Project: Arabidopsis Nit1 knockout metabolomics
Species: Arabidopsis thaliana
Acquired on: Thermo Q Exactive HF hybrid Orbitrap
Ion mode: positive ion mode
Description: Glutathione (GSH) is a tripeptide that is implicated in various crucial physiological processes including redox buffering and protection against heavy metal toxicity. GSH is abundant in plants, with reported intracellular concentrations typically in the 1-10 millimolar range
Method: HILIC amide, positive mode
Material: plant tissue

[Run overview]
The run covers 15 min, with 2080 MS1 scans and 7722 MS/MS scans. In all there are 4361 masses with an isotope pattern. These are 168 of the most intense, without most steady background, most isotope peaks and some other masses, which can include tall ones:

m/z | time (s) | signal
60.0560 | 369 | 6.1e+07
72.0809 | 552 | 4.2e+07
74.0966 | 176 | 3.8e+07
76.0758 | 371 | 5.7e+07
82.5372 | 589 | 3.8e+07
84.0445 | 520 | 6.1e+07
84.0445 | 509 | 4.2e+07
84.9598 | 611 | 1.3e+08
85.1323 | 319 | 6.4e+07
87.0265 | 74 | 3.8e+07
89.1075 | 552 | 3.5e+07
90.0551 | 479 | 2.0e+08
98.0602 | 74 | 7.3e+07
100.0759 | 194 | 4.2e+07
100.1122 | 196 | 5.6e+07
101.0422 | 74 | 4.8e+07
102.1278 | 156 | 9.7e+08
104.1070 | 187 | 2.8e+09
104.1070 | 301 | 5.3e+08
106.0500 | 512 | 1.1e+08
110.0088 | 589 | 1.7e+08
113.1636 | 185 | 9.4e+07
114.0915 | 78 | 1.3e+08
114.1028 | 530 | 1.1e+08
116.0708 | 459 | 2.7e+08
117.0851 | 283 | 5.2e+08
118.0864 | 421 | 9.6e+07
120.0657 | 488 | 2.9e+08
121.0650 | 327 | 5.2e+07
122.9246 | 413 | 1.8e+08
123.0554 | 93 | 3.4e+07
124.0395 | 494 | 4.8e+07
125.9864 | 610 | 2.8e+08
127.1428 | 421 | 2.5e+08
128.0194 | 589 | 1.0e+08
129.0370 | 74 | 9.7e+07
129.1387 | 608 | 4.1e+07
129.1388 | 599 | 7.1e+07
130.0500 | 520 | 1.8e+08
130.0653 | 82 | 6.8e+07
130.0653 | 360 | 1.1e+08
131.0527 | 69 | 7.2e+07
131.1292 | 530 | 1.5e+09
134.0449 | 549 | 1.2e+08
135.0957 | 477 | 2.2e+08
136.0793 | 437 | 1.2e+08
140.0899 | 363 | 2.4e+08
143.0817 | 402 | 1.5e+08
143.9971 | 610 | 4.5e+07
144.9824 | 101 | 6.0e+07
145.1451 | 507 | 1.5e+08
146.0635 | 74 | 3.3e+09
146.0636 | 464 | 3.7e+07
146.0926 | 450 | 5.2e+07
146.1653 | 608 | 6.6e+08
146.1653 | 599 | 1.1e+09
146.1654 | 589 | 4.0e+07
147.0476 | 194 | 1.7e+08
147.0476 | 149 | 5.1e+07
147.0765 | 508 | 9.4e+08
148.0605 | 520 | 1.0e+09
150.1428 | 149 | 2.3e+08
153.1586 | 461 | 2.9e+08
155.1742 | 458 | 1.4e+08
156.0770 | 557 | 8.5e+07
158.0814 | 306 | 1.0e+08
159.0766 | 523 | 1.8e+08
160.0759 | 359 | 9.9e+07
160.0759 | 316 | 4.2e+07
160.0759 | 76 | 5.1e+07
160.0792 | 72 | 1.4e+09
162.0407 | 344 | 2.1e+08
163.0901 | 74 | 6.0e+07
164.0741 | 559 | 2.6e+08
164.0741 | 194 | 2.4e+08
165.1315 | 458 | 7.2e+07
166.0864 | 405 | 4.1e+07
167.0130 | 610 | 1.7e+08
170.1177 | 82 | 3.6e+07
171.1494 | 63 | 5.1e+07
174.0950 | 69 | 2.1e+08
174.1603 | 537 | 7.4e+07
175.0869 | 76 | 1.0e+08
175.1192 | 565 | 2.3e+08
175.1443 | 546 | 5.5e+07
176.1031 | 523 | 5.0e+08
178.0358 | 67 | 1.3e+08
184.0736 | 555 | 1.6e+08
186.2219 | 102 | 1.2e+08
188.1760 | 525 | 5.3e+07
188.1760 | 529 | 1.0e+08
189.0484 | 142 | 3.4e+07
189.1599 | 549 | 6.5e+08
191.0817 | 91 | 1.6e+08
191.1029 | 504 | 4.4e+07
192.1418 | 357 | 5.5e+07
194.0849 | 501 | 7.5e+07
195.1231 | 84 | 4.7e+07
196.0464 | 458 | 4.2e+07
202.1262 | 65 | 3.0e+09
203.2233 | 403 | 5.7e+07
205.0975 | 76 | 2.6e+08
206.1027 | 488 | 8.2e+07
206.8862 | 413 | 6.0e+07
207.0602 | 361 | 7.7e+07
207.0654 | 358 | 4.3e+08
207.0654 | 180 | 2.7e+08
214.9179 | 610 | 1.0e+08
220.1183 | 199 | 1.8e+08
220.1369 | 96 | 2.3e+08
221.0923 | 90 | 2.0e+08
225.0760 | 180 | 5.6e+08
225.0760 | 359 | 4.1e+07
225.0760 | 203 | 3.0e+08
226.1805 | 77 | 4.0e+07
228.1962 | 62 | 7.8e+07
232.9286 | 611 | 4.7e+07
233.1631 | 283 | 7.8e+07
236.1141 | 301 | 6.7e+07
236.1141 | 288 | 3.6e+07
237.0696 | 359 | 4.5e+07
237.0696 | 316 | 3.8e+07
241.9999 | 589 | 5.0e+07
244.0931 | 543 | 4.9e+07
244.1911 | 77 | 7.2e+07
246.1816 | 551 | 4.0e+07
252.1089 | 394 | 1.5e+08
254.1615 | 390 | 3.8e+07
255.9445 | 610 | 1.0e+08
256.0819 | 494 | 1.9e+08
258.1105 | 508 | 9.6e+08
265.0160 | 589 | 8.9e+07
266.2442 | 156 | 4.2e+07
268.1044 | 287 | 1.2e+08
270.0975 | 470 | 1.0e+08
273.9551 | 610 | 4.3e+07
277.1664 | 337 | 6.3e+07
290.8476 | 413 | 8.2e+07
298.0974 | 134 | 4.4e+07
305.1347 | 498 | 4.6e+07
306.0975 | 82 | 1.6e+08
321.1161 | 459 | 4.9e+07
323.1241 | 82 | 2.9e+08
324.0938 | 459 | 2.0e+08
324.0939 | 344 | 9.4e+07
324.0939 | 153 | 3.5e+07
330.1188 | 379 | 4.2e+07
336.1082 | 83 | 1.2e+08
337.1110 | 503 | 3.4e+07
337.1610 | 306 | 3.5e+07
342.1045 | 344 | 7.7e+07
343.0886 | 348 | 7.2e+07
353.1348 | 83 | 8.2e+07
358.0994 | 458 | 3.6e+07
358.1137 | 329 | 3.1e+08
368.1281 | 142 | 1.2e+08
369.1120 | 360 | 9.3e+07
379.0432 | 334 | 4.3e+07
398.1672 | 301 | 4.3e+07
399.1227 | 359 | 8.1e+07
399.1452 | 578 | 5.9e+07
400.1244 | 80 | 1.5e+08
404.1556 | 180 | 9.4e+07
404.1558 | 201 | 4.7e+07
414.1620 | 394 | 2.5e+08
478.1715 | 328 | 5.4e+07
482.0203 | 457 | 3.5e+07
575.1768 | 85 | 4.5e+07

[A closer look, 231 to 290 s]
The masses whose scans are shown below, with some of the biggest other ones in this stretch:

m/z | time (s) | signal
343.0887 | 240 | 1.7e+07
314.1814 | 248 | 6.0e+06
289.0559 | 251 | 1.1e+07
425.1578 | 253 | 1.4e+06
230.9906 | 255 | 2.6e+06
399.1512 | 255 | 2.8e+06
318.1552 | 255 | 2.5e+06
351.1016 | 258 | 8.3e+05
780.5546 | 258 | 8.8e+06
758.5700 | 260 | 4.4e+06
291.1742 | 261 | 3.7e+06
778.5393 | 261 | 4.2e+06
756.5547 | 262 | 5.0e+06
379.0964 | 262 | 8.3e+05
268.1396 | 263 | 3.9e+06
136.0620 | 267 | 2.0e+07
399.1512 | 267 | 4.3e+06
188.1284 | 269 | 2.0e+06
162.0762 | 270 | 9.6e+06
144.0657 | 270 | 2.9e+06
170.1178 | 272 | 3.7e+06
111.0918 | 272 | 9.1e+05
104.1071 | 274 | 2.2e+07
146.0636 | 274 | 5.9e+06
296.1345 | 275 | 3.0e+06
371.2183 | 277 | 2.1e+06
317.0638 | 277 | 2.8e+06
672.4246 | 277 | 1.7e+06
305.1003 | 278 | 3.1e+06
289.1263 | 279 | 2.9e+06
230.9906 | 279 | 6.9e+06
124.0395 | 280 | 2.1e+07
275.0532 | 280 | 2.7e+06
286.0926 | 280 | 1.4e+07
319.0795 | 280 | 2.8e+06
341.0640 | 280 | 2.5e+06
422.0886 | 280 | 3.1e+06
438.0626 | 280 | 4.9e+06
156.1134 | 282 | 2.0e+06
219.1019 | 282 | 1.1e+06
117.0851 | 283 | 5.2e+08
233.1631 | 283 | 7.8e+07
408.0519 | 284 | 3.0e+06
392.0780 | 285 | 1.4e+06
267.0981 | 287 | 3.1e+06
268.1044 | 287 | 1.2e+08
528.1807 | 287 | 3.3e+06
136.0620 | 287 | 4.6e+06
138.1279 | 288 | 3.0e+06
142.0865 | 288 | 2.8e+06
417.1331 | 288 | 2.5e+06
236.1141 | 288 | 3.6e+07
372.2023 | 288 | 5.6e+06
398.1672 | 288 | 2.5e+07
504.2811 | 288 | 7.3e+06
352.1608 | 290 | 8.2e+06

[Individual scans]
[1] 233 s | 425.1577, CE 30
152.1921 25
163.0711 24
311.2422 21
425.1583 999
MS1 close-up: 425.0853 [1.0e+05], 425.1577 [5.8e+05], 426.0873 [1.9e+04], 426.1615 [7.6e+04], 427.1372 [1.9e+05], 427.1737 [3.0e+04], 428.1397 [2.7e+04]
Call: Ion formula probably C22H26NaO7+. This scan alone may not settle the call.

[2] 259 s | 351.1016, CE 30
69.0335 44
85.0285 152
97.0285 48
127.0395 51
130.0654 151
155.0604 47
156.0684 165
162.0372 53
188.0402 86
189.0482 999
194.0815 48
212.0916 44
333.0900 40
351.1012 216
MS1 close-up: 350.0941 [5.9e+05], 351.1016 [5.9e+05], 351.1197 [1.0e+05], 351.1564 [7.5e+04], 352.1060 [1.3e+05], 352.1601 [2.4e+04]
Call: Precursor loses C6H10O5 to 189.0482. Fragment formulas: 189.0482 C10H9N2S+, 130.0654 C9H8N+, 85.0285 C4H5O2+. C16H19N2O5S+; most likely C16H18N2O5S as [M+H]+. No structure assigned.

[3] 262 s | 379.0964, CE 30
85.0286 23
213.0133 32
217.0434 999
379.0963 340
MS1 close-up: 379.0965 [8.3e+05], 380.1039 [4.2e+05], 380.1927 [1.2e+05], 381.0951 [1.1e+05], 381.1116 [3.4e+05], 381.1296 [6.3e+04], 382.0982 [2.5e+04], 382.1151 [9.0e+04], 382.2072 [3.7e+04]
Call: Ion formula C17H19N2O6S+; adduct and structure open.
Ranked candidates for C17H18N2O6S [M+H]+:
- 26% Cc1cc(-c2ccco2)c(C#N)c(=S)n1C1OC(CO)C(O)C(O)C1O
- 74% something else

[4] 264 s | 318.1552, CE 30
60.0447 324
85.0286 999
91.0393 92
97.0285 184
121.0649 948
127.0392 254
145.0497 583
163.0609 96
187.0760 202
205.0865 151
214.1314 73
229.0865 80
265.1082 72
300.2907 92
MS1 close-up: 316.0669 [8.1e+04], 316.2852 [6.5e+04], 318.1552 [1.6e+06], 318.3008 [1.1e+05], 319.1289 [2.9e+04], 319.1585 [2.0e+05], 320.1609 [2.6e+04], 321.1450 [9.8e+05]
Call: Ion formula C14H24NO7+; adduct and structure open. Likely class: Organooxygen compounds.

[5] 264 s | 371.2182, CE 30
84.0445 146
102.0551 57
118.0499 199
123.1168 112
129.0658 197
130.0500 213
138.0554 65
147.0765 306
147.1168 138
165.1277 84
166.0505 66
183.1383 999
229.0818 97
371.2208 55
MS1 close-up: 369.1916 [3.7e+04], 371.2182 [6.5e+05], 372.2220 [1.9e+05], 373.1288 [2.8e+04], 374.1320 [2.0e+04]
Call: Assigned product ions: 183.1383 C11H19O2+, 147.0765 C5H11N2O3+, 130.0500 C5H8NO3+, 129.0658 C5H9N2O2+, 118.0499 C4H8NO3+, 84.0445 C4H6NO+. C18H31N2O6+; most likely C18H30N2O6 as [M+H]+. No structure assigned. Likely class: Carboxylic acids and derivatives.

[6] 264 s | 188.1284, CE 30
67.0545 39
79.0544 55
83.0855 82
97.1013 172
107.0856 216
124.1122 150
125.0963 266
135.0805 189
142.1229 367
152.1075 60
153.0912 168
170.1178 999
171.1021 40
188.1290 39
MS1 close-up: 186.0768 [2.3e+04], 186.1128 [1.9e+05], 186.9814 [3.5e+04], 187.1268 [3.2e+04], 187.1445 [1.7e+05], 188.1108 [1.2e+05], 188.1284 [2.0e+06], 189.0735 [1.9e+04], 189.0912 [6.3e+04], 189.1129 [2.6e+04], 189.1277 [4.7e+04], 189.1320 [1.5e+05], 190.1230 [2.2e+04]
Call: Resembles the [M+H]+ spectrum of Azelaic acid (O=C(O)CCCCCCCC(=O)O, m/z 189.1121); the precursor differs by +HN -O. Likely C9H17NO3, observed as [M+H]+. The formula is firmer than the structure.

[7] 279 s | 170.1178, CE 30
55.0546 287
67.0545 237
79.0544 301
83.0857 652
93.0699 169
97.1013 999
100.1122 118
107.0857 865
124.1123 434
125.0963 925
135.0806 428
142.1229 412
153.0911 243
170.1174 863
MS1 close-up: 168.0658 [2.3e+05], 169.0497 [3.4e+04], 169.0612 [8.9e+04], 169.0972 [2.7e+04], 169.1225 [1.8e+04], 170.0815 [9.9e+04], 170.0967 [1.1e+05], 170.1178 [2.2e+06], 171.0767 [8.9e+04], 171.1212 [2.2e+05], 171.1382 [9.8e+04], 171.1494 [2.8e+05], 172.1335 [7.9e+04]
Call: Ion formula C9H16NO2+; adduct and structure open.

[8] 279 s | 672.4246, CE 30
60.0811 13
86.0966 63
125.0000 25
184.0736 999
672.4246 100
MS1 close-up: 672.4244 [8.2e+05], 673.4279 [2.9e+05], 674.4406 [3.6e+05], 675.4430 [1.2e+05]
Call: Ion formula C35H63NO9P+; adduct and structure open.

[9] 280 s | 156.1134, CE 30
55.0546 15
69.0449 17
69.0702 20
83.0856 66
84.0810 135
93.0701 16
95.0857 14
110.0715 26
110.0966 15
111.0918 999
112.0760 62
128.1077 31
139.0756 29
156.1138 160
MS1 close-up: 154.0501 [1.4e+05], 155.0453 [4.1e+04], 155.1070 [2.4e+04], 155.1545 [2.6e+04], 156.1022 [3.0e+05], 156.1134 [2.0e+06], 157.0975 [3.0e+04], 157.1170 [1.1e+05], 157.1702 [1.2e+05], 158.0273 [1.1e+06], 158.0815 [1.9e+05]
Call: C7H14N3O+; most likely C7H13N3O as [M+H]+. No structure assigned.

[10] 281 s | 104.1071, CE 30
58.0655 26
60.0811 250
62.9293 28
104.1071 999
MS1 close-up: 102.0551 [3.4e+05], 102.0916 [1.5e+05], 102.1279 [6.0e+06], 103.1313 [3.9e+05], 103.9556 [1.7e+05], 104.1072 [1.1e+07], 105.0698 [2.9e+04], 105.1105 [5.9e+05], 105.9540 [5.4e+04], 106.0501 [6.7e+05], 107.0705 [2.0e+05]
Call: Assigned product ions: 60.0811 C3H10N+, 58.0655 C3H8N+. Best structure, with high confidence: Choline, C[N+](C)(C)CCO (C5H14NO, [M]+).
Ranked candidates for C5H14NO [M]+:
- 93% Choline, C[N+](C)(C)CCO
- 7% something else

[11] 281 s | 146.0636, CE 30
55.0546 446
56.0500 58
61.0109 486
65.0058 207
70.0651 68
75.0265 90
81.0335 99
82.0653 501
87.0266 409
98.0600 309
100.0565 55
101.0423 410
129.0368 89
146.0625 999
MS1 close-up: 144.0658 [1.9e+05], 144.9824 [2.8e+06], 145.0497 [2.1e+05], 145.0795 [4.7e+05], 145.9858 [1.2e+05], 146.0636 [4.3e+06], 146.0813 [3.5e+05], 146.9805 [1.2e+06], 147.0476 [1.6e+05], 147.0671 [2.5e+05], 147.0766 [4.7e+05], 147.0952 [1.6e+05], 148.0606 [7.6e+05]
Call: Ion formula C6H12NOS+; adduct and structure open.

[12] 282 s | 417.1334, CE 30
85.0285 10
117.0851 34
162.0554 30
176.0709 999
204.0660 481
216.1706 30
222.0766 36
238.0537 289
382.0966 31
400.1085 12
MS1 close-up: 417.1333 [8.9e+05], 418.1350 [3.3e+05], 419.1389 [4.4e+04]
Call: Fragments: 238.0537 C11H12NO3S+, 204.0660 C11H10NO3+, 176.0709 C10H10NO2+. Ion formula probably C17H25N2O8S+.

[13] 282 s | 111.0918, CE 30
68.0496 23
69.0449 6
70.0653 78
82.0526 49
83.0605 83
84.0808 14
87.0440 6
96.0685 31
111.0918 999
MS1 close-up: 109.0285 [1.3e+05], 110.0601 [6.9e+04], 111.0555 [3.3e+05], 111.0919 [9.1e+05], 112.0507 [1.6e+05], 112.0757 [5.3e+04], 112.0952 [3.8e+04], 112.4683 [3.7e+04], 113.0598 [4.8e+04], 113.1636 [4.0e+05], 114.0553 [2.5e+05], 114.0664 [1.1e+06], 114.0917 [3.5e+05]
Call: Assigned product ions: 84.0808 C5H10N+, 83.0605 C4H7N2+, 70.0653 C4H8N+, 68.0496 C4H6N+. Ion formula C6H11N2+; adduct and structure open.

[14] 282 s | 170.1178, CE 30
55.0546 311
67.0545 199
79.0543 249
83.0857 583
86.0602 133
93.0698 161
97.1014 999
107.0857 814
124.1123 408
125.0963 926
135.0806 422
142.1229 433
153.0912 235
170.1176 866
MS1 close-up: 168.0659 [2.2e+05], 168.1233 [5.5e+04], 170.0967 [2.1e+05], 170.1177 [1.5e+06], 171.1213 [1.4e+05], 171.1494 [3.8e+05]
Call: Peaks explained: 125.0963 C8H13O+, 97.1014 C7H13+. Ion formula C9H16NO2+; adduct and structure open.

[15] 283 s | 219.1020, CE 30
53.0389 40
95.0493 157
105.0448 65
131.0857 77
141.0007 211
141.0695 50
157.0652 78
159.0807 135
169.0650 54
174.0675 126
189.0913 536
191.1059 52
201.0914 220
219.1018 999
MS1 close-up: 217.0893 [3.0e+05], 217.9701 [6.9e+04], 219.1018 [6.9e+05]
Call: Fragments: 201.0914 C13H13O2+, 189.0913 C12H13O2+, 159.0807 C11H11O+, 95.0493 C6H7O+. Ion formula C13H15O3+; adduct and structure open.
Ranked candidates for C13H16O4 [M+H-H2O]+:
- 19% COc1cc(C2OCC3COCC32)ccc1O
- 6% COc1cc(C23COCC2COC3)ccc1O
- 75% something else

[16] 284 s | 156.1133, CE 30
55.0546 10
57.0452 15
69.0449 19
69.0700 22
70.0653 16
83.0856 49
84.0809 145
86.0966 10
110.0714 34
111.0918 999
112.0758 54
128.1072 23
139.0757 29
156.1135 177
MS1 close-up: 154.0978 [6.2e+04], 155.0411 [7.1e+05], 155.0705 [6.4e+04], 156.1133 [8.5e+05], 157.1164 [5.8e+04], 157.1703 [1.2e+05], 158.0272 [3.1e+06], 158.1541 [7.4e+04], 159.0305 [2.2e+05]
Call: C7H14N3O+; most likely C7H13N3O as [M+H]+. No structure assigned. Likely class: Carboxylic acids and derivatives.

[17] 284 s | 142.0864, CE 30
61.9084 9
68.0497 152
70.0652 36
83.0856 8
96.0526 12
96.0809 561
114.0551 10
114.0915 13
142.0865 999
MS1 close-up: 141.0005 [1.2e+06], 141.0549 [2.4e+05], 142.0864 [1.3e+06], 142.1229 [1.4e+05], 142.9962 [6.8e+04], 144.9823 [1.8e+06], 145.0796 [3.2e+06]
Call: Ion formula C7H12NO2+; adduct and structure open.

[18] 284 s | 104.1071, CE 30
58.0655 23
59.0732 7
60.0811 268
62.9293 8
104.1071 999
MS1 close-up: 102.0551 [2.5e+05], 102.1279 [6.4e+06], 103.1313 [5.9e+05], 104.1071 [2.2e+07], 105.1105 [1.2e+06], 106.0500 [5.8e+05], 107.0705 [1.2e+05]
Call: Peaks explained: 60.0811 C3H10N+, 58.0655 C3H8N+. Best structure, with high confidence: Choline, C[N+](C)(C)CCO (C5H14NO, [M]+).
Ranked candidates for C5H14NO [M]+:
- 93% Choline, C[N+](C)(C)CCO
- 7% something else

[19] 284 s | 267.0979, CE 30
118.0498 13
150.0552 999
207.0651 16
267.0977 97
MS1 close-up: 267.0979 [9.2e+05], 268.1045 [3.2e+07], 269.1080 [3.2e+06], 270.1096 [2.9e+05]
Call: C12H15N2O5+; most likely C12H14N2O5 as [M+H]+. No structure assigned.
Ranked candidates for C12H14N2O5 [M+H]+:
- 16% O=C(O)CCC(=O)NC(Cc1ccncc1)C(=O)O (in silico)
- 84% something else

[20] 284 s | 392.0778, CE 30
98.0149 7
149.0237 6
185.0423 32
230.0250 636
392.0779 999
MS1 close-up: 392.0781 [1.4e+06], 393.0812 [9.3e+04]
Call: C16H19NNaO7S+; most likely C16H19NO7S as [M+Na]+. No structure assigned. Another ion of the same compound would help confirm this.

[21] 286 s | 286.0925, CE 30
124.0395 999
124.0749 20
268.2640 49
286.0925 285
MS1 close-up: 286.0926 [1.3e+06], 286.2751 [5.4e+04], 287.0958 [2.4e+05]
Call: C12H16NO7+; most likely C12H15NO7 as [M+H]+. No structure assigned. Likely class: Pyridines and derivatives.
Ranked candidates for C12H15NO7 [M+H]+:
- 26% O=CC(O)C(O)C(O)C(O)COC(=O)c1ccncc1
- 6% Buchananine, O=C(OCC1OC(O)C(O)C(O)C1O)c1cccnc1
- 68% something else

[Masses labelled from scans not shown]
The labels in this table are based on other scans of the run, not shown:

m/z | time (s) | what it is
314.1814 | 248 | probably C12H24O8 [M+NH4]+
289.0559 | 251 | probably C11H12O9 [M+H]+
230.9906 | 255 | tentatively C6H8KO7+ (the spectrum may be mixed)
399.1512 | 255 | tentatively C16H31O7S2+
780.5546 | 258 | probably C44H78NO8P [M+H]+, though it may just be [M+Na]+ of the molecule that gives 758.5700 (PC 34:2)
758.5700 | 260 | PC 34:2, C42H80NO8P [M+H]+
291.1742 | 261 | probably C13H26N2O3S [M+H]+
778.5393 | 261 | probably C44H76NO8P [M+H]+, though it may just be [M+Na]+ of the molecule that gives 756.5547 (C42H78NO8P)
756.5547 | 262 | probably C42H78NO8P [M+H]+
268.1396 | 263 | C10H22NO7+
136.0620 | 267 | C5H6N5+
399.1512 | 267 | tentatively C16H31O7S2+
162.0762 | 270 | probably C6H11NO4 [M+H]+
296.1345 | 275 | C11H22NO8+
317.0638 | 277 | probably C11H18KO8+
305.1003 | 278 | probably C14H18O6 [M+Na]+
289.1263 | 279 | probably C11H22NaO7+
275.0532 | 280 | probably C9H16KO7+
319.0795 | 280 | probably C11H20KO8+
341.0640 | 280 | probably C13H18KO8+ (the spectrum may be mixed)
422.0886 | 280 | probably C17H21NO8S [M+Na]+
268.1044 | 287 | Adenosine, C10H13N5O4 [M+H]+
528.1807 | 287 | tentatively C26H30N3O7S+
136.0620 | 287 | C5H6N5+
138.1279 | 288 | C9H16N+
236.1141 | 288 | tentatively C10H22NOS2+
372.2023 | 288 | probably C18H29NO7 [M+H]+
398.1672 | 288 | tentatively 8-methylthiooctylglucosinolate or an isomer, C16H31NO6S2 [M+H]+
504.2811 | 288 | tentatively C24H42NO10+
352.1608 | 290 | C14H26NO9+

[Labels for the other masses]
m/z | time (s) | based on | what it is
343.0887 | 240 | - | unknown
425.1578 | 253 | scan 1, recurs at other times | tentatively C22H26NaO7+ (perhaps background, or a peak's tail)
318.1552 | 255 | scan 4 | C14H24NO7+
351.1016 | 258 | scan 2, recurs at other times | probably C16H18N2O5S [M+H]+ (perhaps background, or a peak's tail)
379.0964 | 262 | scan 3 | C17H19N2O6S+
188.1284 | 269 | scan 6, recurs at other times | probably C9H17NO3 [M+H]+ (perhaps background, or a peak's tail)
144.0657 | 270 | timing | probably [M+H-H2O]+ of the molecule that gives 162.0762 (C6H11NO4)
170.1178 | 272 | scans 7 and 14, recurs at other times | C9H16NO2+ (perhaps background, or a peak's tail)
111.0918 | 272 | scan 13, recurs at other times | C6H11N2+ (perhaps background, or a peak's tail)
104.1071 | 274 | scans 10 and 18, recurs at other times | Choline, C5H14NO [M]+ (perhaps background, or a peak's tail)
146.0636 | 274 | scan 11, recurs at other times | C6H12NOS+ (perhaps background, or a peak's tail)
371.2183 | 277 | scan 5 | probably C18H30N2O6 [M+H]+
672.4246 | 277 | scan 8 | C35H63NO9P+
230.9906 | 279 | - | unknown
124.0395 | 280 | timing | probably an in-source fragment of the molecule that gives 286.0926 (C12H15NO7)
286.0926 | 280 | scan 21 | probably C12H15NO7 [M+H]+
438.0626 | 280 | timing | probably [M+K]+ of the molecule that gives 422.0886 (C17H21NO8S)
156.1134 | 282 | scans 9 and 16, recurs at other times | probably C7H13N3O [M+H]+ (perhaps background, or a peak's tail)
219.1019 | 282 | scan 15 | C13H15O3+
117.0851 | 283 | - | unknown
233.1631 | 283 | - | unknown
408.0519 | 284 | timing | probably [M+K]+ of the molecule that gives 392.0780 (C16H19NO7S)
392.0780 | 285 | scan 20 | probably C16H19NO7S [M+Na]+
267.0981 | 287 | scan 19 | probably C12H14N2O5 [M+H]+
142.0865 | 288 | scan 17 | C7H12NO2+
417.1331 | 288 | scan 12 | tentatively C17H25N2O8S+

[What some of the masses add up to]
- At 270 s, 2 masses probably come from one molecule, C6H11NO4: 162.0762 [M+H]+ and 144.0657 [M+H-H2O]+.
- At 280 s, 2 masses probably come from one molecule, C12H15NO7: 286.0926 [M+H]+ and 124.0395 fragment.
- At 280 s, 2 masses probably come from one molecule, C17H21NO8S: 422.0886 [M+Na]+ and 438.0626 [M+K]+.
- At 285 s, 2 masses probably come from one molecule, C16H19NO7S: 392.0780 [M+Na]+ and 408.0519 [M+K]+.